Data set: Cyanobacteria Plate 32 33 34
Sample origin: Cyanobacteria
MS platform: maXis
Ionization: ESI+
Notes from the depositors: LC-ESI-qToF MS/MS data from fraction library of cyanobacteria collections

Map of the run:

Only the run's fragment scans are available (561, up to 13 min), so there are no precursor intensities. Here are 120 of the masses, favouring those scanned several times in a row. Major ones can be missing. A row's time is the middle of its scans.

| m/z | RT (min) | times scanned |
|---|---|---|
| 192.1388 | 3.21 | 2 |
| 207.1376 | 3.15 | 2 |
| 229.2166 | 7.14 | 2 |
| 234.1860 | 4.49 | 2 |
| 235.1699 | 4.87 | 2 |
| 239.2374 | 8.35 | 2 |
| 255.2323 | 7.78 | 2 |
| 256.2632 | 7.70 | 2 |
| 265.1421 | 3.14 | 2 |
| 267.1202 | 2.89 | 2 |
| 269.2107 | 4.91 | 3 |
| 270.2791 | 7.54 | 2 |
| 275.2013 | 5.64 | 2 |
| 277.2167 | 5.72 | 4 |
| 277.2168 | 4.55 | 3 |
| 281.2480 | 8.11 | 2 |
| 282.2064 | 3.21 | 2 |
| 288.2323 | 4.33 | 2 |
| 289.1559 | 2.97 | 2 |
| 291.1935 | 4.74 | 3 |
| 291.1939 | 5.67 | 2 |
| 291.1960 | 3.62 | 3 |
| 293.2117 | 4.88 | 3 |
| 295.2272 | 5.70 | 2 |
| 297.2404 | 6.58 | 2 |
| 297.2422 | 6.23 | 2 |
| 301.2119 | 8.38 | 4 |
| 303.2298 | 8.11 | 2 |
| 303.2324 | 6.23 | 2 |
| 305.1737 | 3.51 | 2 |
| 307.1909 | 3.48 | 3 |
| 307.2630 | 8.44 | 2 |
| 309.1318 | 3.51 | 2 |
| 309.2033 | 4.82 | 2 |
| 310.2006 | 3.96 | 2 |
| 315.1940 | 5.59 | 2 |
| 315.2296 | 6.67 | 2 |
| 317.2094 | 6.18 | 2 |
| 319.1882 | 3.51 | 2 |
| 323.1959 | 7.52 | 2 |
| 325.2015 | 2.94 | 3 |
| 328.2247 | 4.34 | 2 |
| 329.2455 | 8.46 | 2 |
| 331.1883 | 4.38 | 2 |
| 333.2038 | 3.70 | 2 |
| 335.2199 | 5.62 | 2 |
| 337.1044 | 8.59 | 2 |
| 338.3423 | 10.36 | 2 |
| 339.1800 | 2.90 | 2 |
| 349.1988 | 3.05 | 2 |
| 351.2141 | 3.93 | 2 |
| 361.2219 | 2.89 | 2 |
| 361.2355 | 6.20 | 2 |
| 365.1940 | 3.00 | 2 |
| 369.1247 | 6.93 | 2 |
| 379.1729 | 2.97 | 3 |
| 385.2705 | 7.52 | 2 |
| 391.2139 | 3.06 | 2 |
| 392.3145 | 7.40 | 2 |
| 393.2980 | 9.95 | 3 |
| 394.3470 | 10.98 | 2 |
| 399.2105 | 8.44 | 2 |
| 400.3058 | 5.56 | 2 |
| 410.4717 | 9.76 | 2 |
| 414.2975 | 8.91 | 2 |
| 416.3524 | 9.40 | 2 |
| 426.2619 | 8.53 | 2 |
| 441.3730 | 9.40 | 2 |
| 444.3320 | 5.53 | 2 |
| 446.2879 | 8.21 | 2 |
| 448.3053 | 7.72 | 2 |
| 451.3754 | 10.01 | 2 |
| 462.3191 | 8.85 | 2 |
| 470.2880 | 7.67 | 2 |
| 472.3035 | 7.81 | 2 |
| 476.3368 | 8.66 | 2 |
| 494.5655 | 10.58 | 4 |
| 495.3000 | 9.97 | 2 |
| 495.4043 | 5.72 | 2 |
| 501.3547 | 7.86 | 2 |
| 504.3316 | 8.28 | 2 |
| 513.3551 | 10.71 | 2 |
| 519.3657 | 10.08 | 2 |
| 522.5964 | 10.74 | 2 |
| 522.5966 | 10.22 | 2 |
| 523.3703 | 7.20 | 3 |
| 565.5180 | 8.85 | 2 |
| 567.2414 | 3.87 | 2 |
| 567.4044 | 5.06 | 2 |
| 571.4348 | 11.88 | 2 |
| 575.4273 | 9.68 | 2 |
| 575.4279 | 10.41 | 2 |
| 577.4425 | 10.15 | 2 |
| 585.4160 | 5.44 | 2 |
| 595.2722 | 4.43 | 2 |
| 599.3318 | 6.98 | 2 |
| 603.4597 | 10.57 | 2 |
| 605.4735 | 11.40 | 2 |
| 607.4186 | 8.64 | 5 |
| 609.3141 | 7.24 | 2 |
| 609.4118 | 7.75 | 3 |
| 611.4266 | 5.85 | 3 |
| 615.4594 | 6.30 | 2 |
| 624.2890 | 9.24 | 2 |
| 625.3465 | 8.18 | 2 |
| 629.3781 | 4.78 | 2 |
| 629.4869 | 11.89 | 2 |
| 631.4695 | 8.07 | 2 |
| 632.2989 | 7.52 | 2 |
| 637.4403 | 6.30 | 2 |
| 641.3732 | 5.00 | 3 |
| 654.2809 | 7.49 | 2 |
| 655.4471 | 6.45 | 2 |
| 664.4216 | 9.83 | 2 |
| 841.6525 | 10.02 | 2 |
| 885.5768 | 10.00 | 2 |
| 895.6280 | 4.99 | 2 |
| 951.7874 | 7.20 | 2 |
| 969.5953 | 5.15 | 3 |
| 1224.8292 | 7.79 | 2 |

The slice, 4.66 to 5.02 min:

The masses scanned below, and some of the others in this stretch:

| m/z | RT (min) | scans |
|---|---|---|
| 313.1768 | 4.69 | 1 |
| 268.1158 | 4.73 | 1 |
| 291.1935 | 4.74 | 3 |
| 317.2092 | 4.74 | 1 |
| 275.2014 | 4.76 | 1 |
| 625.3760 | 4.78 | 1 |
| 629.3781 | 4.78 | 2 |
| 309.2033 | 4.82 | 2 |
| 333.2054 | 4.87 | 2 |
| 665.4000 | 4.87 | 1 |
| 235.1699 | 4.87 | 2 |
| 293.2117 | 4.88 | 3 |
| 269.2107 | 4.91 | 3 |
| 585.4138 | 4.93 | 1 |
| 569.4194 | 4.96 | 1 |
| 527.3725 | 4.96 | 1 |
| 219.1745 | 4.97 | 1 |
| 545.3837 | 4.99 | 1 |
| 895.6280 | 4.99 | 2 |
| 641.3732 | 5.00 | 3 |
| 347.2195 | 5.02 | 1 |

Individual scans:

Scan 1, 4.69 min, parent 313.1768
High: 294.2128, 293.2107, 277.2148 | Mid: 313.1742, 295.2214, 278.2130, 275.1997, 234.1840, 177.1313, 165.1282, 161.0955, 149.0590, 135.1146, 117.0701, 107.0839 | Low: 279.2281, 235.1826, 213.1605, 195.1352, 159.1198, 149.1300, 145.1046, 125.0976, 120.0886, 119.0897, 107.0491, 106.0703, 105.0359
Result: Best ion formula, uncertain: C18H26NaO3+. This ion alone may not settle the call. Much of the strong signal is not assigned to this ion.

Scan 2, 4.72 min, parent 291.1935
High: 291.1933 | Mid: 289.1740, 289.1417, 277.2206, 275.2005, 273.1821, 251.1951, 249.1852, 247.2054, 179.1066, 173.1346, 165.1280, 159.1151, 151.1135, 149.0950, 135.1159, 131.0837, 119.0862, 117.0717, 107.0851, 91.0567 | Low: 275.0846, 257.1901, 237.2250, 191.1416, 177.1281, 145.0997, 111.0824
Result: Best ion formula, uncertain: C16H28NaO3+.
Assigned peaks:
  m/z 107.0851 C8H11+ (C8H17NaO3 lost)
  m/z 119.0862 C9H11+
  m/z 135.1159 C10H15+ (C6H13NaO3 lost)
  m/z 149.0950 C10H13O+
  m/z 165.1280 C11H17O+ (C5H11NaO2 lost)
  m/z 177.1281 C12H17O+
  m/z 179.1066 C11H15O2+
  m/z 249.1852 C16H25O2+
  m/z 273.1821 C16H26NaO2+ (H2O lost)
  m/z 291.1933 C16H28NaO3+ (precursor)

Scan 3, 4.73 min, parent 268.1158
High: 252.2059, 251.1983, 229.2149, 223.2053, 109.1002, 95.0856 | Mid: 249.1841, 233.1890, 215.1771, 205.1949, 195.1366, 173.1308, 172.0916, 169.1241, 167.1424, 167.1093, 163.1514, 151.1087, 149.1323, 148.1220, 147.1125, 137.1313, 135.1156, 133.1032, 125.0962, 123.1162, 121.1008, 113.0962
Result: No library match. No confident formula. Small ions: 147.1125 C6H15N2O2+, 123.1162 C9H15+, 121.1008 C9H13+, 95.0856 C7H11+.

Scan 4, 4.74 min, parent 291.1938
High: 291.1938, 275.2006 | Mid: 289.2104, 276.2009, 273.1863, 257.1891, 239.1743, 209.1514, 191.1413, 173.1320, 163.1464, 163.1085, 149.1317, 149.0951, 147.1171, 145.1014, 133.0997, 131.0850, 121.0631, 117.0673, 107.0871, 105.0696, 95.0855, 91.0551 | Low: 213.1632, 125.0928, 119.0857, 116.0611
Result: Composition C16H28NaO3+; not identified further. This ion alone may not settle the call.
Assigned peaks:
  m/z 91.0551 C7H7+
  m/z 95.0855 C7H11+ (C9H17NaO3 lost)
  m/z 105.0696 C8H9+
  m/z 116.0611 C9H8+•
  m/z 119.0857 C9H11+
  m/z 121.0631 C6H10NaO+ (C10H18O2 lost)
  m/z 125.0928 C6H14NaO+ (C10H14O2 lost)
  m/z 131.0850 C10H11+
  m/z 145.1014 C11H13+
  m/z 147.1171 C11H15+
  m/z 149.0951 C10H13O+
  m/z 149.1317 C11H17+ (C5H11NaO3 lost)
  m/z 163.1085 C9H16NaO+ (C7H12O2 lost)
  m/z 173.1320 C13H17+
  m/z 191.1413 C11H20NaO+ (C5H8O2 lost)
  m/z 209.1514 C11H22NaO2+ (C5H6O lost)
  m/z 213.1632 C16H21+
  m/z 291.1938 C16H28NaO3+ (precursor)

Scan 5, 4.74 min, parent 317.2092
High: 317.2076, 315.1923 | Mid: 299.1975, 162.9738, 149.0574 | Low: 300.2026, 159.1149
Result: Best ion formula, uncertain: C20H29O3+. A better scan would help confirm this. Much of the strong signal is not assigned to this ion.

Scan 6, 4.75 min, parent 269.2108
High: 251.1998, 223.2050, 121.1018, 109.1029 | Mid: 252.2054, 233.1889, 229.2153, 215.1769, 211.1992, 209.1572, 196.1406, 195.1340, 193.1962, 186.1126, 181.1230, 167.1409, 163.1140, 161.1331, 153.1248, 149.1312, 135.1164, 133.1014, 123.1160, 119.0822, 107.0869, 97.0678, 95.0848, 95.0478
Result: Composition C16H29O3+; not identified further.
Assigned peaks:
  m/z 95.0848 C7H11+ (C9H18O3 lost)
  m/z 121.1018 C9H13+ (C7H16O3 lost)
  m/z 123.1160 C9H15+ (C7H14O3 lost)
  m/z 133.1014 C10H13+
  m/z 135.1164 C10H15+ (C6H14O3 lost)
  m/z 181.1230 C11H17O2+ (C5H12O lost)
  m/z 193.1962 C14H25+ (C2H4O3 lost)
  m/z 223.2050 C15H27O+ (CH2O2 lost)
  m/z 233.1889 C16H25O+ (2 H2O lost)
  m/z 251.1998 C16H27O2+ (H2O lost)

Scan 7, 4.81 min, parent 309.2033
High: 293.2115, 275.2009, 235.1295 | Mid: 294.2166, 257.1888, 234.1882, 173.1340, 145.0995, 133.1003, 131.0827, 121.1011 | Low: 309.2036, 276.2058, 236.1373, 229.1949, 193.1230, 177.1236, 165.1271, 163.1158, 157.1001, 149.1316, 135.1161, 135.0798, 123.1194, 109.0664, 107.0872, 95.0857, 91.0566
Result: Composition C16H30NaO4+; not identified further. A better scan would help confirm this.

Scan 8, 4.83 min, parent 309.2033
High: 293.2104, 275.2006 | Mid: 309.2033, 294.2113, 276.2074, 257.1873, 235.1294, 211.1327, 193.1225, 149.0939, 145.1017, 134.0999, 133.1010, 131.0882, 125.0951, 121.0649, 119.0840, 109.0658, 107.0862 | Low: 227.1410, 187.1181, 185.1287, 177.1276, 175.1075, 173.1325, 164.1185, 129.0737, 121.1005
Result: Composition C16H30NaO4+; not identified further. A better scan would help confirm this.

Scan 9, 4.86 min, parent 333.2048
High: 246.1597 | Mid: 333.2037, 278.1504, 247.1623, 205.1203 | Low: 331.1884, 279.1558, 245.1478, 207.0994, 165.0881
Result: Best ion formula, uncertain: C18H30NaO4+. A better scan would help confirm this.
Assigned peaks:
  m/z 205.1203 C11H18NaO2+ (C7H12O2 lost)
  m/z 333.2037 C18H30NaO4+ (precursor)

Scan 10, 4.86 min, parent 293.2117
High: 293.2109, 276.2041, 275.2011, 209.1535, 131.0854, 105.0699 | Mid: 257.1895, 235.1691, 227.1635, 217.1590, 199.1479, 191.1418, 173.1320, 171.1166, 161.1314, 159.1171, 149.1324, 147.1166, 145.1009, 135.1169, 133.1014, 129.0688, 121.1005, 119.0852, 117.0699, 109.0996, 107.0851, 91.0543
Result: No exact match. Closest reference: FA 18:4 ([M+H-H2O]+ 259.2056), shifted by +34.0055 (+H2O2). Ion formula C18H29O3+. The scaffold is a hypothesis.
Assigned peaks:
  m/z 91.0543 C7H7+
  m/z 105.0699 C8H9+ (C10H20O3 lost)
  m/z 107.0851 C8H11+ (C10H18O3 lost)
  m/z 117.0699 C9H9+ (C9H20O3 lost)
  m/z 119.0852 C9H11+ (C9H18O3 lost)
  m/z 121.1005 C9H13+ (C9H16O3 lost)
  m/z 129.0688 C10H9+
  m/z 131.0854 C10H11+ (C8H18O3 lost)
  m/z 133.1014 C10H13+ (C8H16O3 lost)
  m/z 135.1169 C10H15+ (C8H14O3 lost)
  m/z 145.1009 C11H13+ (C7H16O3 lost)
  m/z 147.1166 C11H15+ (C7H14O3 lost)
  m/z 149.1324 C11H17+ (C7H12O3 lost)
  m/z 159.1171 C12H15+ (C6H14O3 lost)
  m/z 161.1314 C12H17+ (C6H12O3 lost)
  m/z 173.1320 C13H17+ (C5H12O3 lost)
  m/z 199.1479 C15H19+
  m/z 209.1535 C13H21O2+ (C5H8O lost)
  m/z 275.2011 C18H27O2+ (H2O lost)
  m/z 293.2109 C18H29O3+ (precursor)

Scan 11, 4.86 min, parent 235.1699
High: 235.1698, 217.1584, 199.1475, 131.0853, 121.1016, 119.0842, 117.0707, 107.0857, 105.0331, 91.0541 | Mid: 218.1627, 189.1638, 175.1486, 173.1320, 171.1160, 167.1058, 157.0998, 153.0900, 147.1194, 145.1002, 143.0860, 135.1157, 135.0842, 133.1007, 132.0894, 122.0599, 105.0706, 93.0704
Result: Composition C15H23O2+; not identified further.
Assigned peaks:
  m/z 91.0541 C7H7+ (C8H16O2 lost)
  m/z 93.0704 C7H9+ (C8H14O2 lost)
  m/z 105.0331 C7H5O+ (C8H18O lost)
  m/z 105.0706 C8H9+ (C7H14O2 lost)
  m/z 107.0857 C8H11+ (C7H12O2 lost)
  m/z 117.0707 C9H9+ (C6H14O2 lost)
  m/z 121.1016 C9H13+ (C6H10O2 lost)
  m/z 131.0853 C10H11+ (C5H12O2 lost)
  m/z 133.1007 C10H13+ (C5H10O2 lost)
  m/z 135.1157 C10H15+ (C5H8O2 lost)
  m/z 145.1002 C11H13+ (C4H10O2 lost)
  m/z 153.0900 C9H13O2+ (C6H10 lost)
  m/z 167.1058 C10H15O2+ (C5H8 lost)
  m/z 171.1160 C13H15+
  m/z 173.1320 C13H17+ (C2H6O2 lost)
  m/z 175.1486 C13H19+ (C2H4O2 lost)
  m/z 189.1638 C14H21+ (CH2O2 lost)
  m/z 199.1475 C15H19+ (2 H2O lost)
  m/z 217.1584 C15H21O+ (H2O lost)
  m/z 235.1698 C15H23O2+ (precursor)
Candidates for C15H22O2 [M+H]+, with the chance of each:
  9-phenyl nonanoic acid, O=C(O)CCCCCCCCc1ccccc1 33%
  other 67%

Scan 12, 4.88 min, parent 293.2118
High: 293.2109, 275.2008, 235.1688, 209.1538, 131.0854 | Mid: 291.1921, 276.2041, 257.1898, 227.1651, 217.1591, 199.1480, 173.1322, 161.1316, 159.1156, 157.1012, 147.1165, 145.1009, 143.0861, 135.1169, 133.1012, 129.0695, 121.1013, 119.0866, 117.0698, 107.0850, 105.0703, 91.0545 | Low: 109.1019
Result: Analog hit: FA 18:4 | [M+H-H2O]+ | delta +34.0055 | +H2O2. Ion formula C18H29O3+. Treat the relationship as a lead only.
Assigned peaks:
  m/z 91.0545 C7H7+
  m/z 105.0703 C8H9+ (C10H20O3 lost)
  m/z 107.0850 C8H11+ (C10H18O3 lost)
  m/z 109.1019 C8H13+ (C10H16O3 lost)
  m/z 117.0698 C9H9+ (C9H20O3 lost)
  m/z 121.1013 C9H13+ (C9H16O3 lost)
  m/z 129.0695 C10H9+
  m/z 131.0854 C10H11+ (C8H18O3 lost)
  m/z 133.1012 C10H13+ (C8H16O3 lost)
  m/z 135.1169 C10H15+ (C8H14O3 lost)
  m/z 143.0861 C11H11+
  m/z 145.1009 C11H13+ (C7H16O3 lost)
  m/z 147.1165 C11H15+ (C7H14O3 lost)
  m/z 157.1012 C12H13+
  m/z 161.1316 C12H17+ (C6H12O3 lost)
  m/z 173.1322 C13H17+ (C5H12O3 lost)
  m/z 199.1480 C15H19+
  m/z 209.1538 C13H21O2+ (C5H8O lost)
  m/z 275.2008 C18H27O2+ (H2O lost)
  m/z 293.2109 C18H29O3+ (precursor)

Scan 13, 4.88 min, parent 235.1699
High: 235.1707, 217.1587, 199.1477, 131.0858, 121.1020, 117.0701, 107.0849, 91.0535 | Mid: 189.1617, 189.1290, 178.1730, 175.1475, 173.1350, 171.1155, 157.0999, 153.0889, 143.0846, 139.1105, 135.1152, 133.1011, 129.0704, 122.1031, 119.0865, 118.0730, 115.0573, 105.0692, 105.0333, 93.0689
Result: Composition C15H23O2+; not identified further.
Assigned peaks:
  m/z 91.0535 C7H7+ (C8H16O2 lost)
  m/z 93.0689 C7H9+ (C8H14O2 lost)
  m/z 105.0333 C7H5O+ (C8H18O lost)
  m/z 105.0692 C8H9+ (C7H14O2 lost)
  m/z 107.0849 C8H11+ (C7H12O2 lost)
  m/z 117.0701 C9H9+ (C6H14O2 lost)
  m/z 119.0865 C9H11+ (C6H12O2 lost)
  m/z 121.1020 C9H13+ (C6H10O2 lost)
  m/z 129.0704 C10H9+
  m/z 131.0858 C10H11+ (C5H12O2 lost)
  m/z 133.1011 C10H13+ (C5H10O2 lost)
  m/z 175.1475 C13H19+ (C2H4O2 lost)
  m/z 199.1477 C15H19+ (2 H2O lost)
  m/z 217.1587 C15H21O+ (H2O lost)
  m/z 235.1707 C15H23O2+ (precursor)
Candidates for C15H22O2 [M+H]+, with the chance of each:
  9-phenyl nonanoic acid, O=C(O)CCCCCCCCc1ccccc1 33%
  other 67%

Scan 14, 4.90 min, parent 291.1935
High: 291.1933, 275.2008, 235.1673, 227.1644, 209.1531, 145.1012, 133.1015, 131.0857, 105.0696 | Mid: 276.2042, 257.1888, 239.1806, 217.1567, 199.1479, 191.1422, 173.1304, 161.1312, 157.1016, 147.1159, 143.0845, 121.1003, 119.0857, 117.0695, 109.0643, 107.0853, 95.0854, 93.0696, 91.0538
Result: Best ion formula, uncertain: C16H28NaO3+.
Assigned peaks:
  m/z 91.0538 C7H7+
  m/z 93.0696 C7H9+ (C9H19NaO3 lost)
  m/z 95.0854 C7H11+ (C9H17NaO3 lost)
  m/z 105.0696 C8H9+
  m/z 107.0853 C8H11+ (C8H17NaO3 lost)
  m/z 109.0643 C7H9O+ (C9H19NaO2 lost)
  m/z 117.0695 C9H9+
  m/z 119.0857 C9H11+
  m/z 121.1003 C9H13+ (C7H15NaO3 lost)
  m/z 131.0857 C10H11+
  m/z 133.1015 C10H13+
  m/z 143.0845 C11H11+
  m/z 145.1012 C11H13+
  m/z 147.1159 C11H15+
  m/z 157.1016 C12H13+
  m/z 191.1422 C13H19O+
  m/z 199.1479 C15H19+
  m/z 209.1531 C13H21O2+ (C3H7NaO lost)
  m/z 217.1567 C13H22NaO+ (C3H6O2 lost)
  m/z 227.1644 C13H23O3+ (C3H5Na lost)
  m/z 235.1673 C13H24NaO2+ (C3H4O lost)
  m/z 291.1933 C16H28NaO3+ (precursor)

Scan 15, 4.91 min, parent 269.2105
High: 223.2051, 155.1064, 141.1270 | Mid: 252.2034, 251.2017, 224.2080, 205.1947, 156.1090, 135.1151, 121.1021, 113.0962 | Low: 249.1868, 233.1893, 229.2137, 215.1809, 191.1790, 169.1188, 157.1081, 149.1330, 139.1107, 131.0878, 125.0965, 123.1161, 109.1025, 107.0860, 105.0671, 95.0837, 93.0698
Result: Composition C16H29O3+; not identified further.
Assigned peaks:
  m/z 107.0860 C8H11+ (C8H18O3 lost)
  m/z 113.0962 C7H13O+ (C9H16O2 lost)
  m/z 121.1021 C9H13+ (C7H16O3 lost)
  m/z 141.1270 C9H17O+ (C7H12O2 lost)
  m/z 149.1330 C11H17+ (C5H12O3 lost)
  m/z 155.1064 C9H15O2+ (C7H14O lost)
  m/z 205.1947 C15H25+ (CH2O2 + H2O lost)
  m/z 223.2051 C15H27O+ (CH2O2 lost)
  m/z 251.2017 C16H27O2+ (H2O lost)

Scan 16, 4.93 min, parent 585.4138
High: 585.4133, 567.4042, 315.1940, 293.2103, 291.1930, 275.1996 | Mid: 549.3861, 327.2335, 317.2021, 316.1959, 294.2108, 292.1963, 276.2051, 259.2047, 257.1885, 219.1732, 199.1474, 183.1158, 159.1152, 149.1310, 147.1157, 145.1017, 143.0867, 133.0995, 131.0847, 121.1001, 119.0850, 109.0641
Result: Best ion formula, uncertain: C36H57O6+. A better scan would help confirm this.
Assigned peaks:
  m/z 109.0641 C7H9O+
  m/z 119.0850 C9H11+
  m/z 121.1001 C9H13+
  m/z 131.0847 C10H11+
  m/z 145.1017 C11H13+
  m/z 147.1157 C11H15+
  m/z 183.1158 C14H15+
  m/z 199.1474 C15H19+
  m/z 219.1732 C15H23O+
  m/z 257.1885 C18H25O+
  m/z 259.2047 C18H27O+
  m/z 275.1996 C18H27O2+
  m/z 293.2103 C18H29O3+
  m/z 315.1940 C20H27O3+
  m/z 327.2335 C22H31O2+
  m/z 567.4042 C36H55O5+ (H2O lost)
  m/z 585.4133 C36H57O6+ (precursor)

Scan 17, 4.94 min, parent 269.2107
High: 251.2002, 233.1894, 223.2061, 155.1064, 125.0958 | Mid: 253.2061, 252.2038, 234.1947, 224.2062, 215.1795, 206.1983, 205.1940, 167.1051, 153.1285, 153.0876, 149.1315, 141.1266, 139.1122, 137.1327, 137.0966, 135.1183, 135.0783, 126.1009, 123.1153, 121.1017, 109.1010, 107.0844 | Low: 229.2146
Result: Composition C16H29O3+; not identified further.
Assigned peaks:
  m/z 107.0844 C8H11+ (C8H18O3 lost)
  m/z 109.1010 C8H13+ (C8H16O3 lost)
  m/z 121.1017 C9H13+ (C7H16O3 lost)
  m/z 125.0958 C8H13O+ (C8H16O2 lost)
  m/z 137.0966 C9H13O+ (C7H16O2 lost)
  m/z 137.1327 C10H17+ (C6H12O3 lost)
  m/z 139.1122 C9H15O+ (C7H14O2 lost)
  m/z 141.1266 C9H17O+ (C7H12O2 lost)
  m/z 149.1315 C11H17+ (C5H12O3 lost)
  m/z 155.1064 C9H15O2+ (C7H14O lost)
  m/z 205.1940 C15H25+ (CH2O2 + H2O lost)
  m/z 215.1795 C16H23+ (3 H2O lost)
  m/z 223.2061 C15H27O+ (CH2O2 lost)
  m/z 233.1894 C16H25O+ (2 H2O lost)
  m/z 251.2002 C16H27O2+ (H2O lost)

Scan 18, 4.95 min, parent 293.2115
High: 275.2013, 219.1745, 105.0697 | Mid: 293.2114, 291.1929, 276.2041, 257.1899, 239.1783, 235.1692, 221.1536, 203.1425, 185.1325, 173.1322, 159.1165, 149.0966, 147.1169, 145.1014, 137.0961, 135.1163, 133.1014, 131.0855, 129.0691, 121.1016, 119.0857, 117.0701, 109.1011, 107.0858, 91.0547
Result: Composition C18H29O3+; not identified further.
Assigned peaks:
  m/z 91.0547 C7H7+
  m/z 105.0697 C8H9+ (C10H20O3 lost)
  m/z 107.0858 C8H11+ (C10H18O3 lost)
  m/z 109.1011 C8H13+ (C10H16O3 lost)
  m/z 117.0701 C9H9+ (C9H20O3 lost)
  m/z 119.0857 C9H11+ (C9H18O3 lost)
  m/z 121.1016 C9H13+ (C9H16O3 lost)
  m/z 129.0691 C10H9+
  m/z 131.0855 C10H11+ (C8H18O3 lost)
  m/z 133.1014 C10H13+ (C8H16O3 lost)
  m/z 135.1163 C10H15+ (C8H14O3 lost)
  m/z 137.0961 C9H13O+ (C9H16O2 lost)
  m/z 145.1014 C11H13+ (C7H16O3 lost)
  m/z 147.1169 C11H15+ (C7H14O3 lost)
  m/z 149.0966 C10H13O+ (C8H16O2 lost)
  m/z 159.1165 C12H15+ (C6H14O3 lost)
  m/z 173.1322 C13H17+ (C5H12O3 lost)
  m/z 203.1425 C14H19O+ (C4H10O2 lost)
  m/z 219.1745 C15H23O+ (C3H6O2 lost)
  m/z 221.1536 C14H21O2+ (C4H8O lost)
  m/z 235.1692 C15H23O2+ (C3H6O lost)
  m/z 239.1783 C18H23+ (3 H2O lost)
  m/z 257.1899 C18H25O+ (2 H2O lost)
  m/z 275.2013 C18H27O2+ (H2O lost)
  m/z 293.2114 C18H29O3+ (precursor)

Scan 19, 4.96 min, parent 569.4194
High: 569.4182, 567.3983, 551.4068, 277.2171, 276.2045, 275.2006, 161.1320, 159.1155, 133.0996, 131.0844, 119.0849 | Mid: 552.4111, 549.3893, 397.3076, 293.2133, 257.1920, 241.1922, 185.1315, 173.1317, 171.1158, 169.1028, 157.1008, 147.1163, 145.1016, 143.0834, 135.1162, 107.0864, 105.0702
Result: C36H57O5+; most likely C36H56O5 as [M+H]+. No structure assigned.
Assigned peaks:
  m/z 105.0702 C8H9+
  m/z 107.0864 C8H11+
  m/z 119.0849 C9H11+
  m/z 131.0844 C10H11+
  m/z 135.1162 C10H15+
  m/z 145.1016 C11H13+
  m/z 147.1163 C11H15+
  m/z 157.1008 C12H13+
  m/z 161.1320 C12H17+
  m/z 171.1158 C13H15+
  m/z 173.1317 C13H17+
  m/z 185.1315 C14H17+
  m/z 275.2006 C18H27O2+
  m/z 277.2171 C18H29O2+
  m/z 397.3076 C27H41O2+ (C9H16O3 lost)
  m/z 551.4068 C36H55O4+ (H2O lost)
  m/z 569.4182 C36H57O5+ (precursor)

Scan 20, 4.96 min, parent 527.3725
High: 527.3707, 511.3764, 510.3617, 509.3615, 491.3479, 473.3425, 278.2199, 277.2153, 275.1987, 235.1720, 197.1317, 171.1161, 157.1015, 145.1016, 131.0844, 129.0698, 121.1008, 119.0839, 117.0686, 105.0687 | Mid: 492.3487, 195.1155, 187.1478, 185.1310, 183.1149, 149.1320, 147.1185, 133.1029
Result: Composition C33H51O5+; not identified further.
Assigned peaks:
  m/z 105.0687 C8H9+
  m/z 121.1008 C9H13+
  m/z 129.0698 C10H9+
  m/z 131.0844 C10H11+
  m/z 145.1016 C11H13+
  m/z 149.1320 C11H17+
  m/z 157.1015 C12H13+
  m/z 171.1161 C13H15+
  m/z 187.1478 C14H19+
  m/z 195.1155 C15H15+
  m/z 197.1317 C15H17+
  m/z 275.1987 C18H27O2+
  m/z 277.2153 C18H29O2+
  m/z 473.3425 C33H45O2+ (3 H2O lost)
  m/z 509.3615 C33H49O4+ (H2O lost)
  m/z 527.3707 C33H51O5+ (precursor)

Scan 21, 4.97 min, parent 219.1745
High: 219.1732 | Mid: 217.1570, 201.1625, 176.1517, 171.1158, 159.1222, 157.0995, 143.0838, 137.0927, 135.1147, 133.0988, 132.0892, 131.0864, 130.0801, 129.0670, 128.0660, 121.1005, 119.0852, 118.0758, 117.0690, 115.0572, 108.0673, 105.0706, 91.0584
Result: Composition C15H23O+; not identified further.

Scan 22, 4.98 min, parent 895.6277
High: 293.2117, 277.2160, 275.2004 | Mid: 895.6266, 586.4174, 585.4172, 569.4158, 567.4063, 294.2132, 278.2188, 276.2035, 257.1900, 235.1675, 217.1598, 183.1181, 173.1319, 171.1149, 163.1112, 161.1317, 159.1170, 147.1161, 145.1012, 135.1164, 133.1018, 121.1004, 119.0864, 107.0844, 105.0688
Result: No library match. No confident formula. Small ions: 173.1319 C13H17+, 161.1317 C12H17+, 159.1170 C12H15+, 147.1161 C11H15+, 145.1012 C11H13+, 135.1164 C10H15+, 133.1018 C10H13+, 121.1004 C9H13+, 119.0864 C9H11+.

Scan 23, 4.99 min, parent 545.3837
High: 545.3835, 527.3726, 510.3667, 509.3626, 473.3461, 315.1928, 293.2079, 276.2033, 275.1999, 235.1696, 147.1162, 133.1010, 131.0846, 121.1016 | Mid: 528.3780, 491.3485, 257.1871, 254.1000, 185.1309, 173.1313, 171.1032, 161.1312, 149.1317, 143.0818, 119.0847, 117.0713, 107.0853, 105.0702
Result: Best ion formula, uncertain: C33H53O6+.
Assigned peaks:
  m/z 105.0702 C8H9+
  m/z 107.0853 C8H11+
  m/z 119.0847 C9H11+
  m/z 121.1016 C9H13+
  m/z 131.0846 C10H11+
  m/z 133.1010 C10H13+
  m/z 147.1162 C11H15+
  m/z 149.1317 C11H17+
  m/z 173.1313 C13H17+
  m/z 235.1696 C15H23O2+
  m/z 275.1999 C18H27O2+
  m/z 491.3485 C33H47O3+ (3 H2O lost)
  m/z 509.3626 C33H49O4+ (2 H2O lost)
  m/z 510.3667 C33H50O4+•
  m/z 527.3726 C33H51O5+ (H2O lost)
  m/z 545.3835 C33H53O6+ (precursor)
Candidates for C33H52O6 [M+H]+, with the chance of each:
  C=CC=CC(C)C1OC(=O)C=CC=CC(C)C(O)CC(O)C=CC(C)C(O)C(C)C=C(C)CC(C)C(O)C1C 32%
  C=C(C=CC=C(CO)C1CCC2(C(CCCO)C(=C(C)C=O)C(CCCO)CC2(C)O)C1O)CCC=C(C)C 4%
  other 64%

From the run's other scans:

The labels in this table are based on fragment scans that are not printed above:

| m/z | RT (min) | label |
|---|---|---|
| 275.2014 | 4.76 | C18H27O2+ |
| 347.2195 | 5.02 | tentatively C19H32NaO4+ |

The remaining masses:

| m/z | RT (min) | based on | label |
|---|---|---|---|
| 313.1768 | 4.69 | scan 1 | tentatively C18H26NaO3+ (the spectrum may be mixed) |
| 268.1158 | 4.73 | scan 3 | no label |
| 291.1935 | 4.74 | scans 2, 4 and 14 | tentatively C16H28NaO3+ |
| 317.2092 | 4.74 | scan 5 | tentatively C20H29O3+ (the spectrum may be mixed) |
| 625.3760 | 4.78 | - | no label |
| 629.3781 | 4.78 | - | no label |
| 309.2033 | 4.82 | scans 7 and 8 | probably C16H30NaO4+ |
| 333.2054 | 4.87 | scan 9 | tentatively C18H30NaO4+ |
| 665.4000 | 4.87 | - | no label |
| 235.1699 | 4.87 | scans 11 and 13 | C15H23O2+ |
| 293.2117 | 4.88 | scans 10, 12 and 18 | C18H29O3+ |
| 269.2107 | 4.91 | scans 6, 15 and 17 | C16H29O3+ |
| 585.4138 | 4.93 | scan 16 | tentatively C36H57O6+ |
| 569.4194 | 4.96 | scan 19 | probably C36H56O5 [M+H]+ |
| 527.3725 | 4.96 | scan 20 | C33H51O5+ |
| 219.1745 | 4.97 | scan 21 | probably C15H23O+ |
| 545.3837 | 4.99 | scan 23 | tentatively C33H53O6+ |
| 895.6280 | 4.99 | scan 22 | no label |
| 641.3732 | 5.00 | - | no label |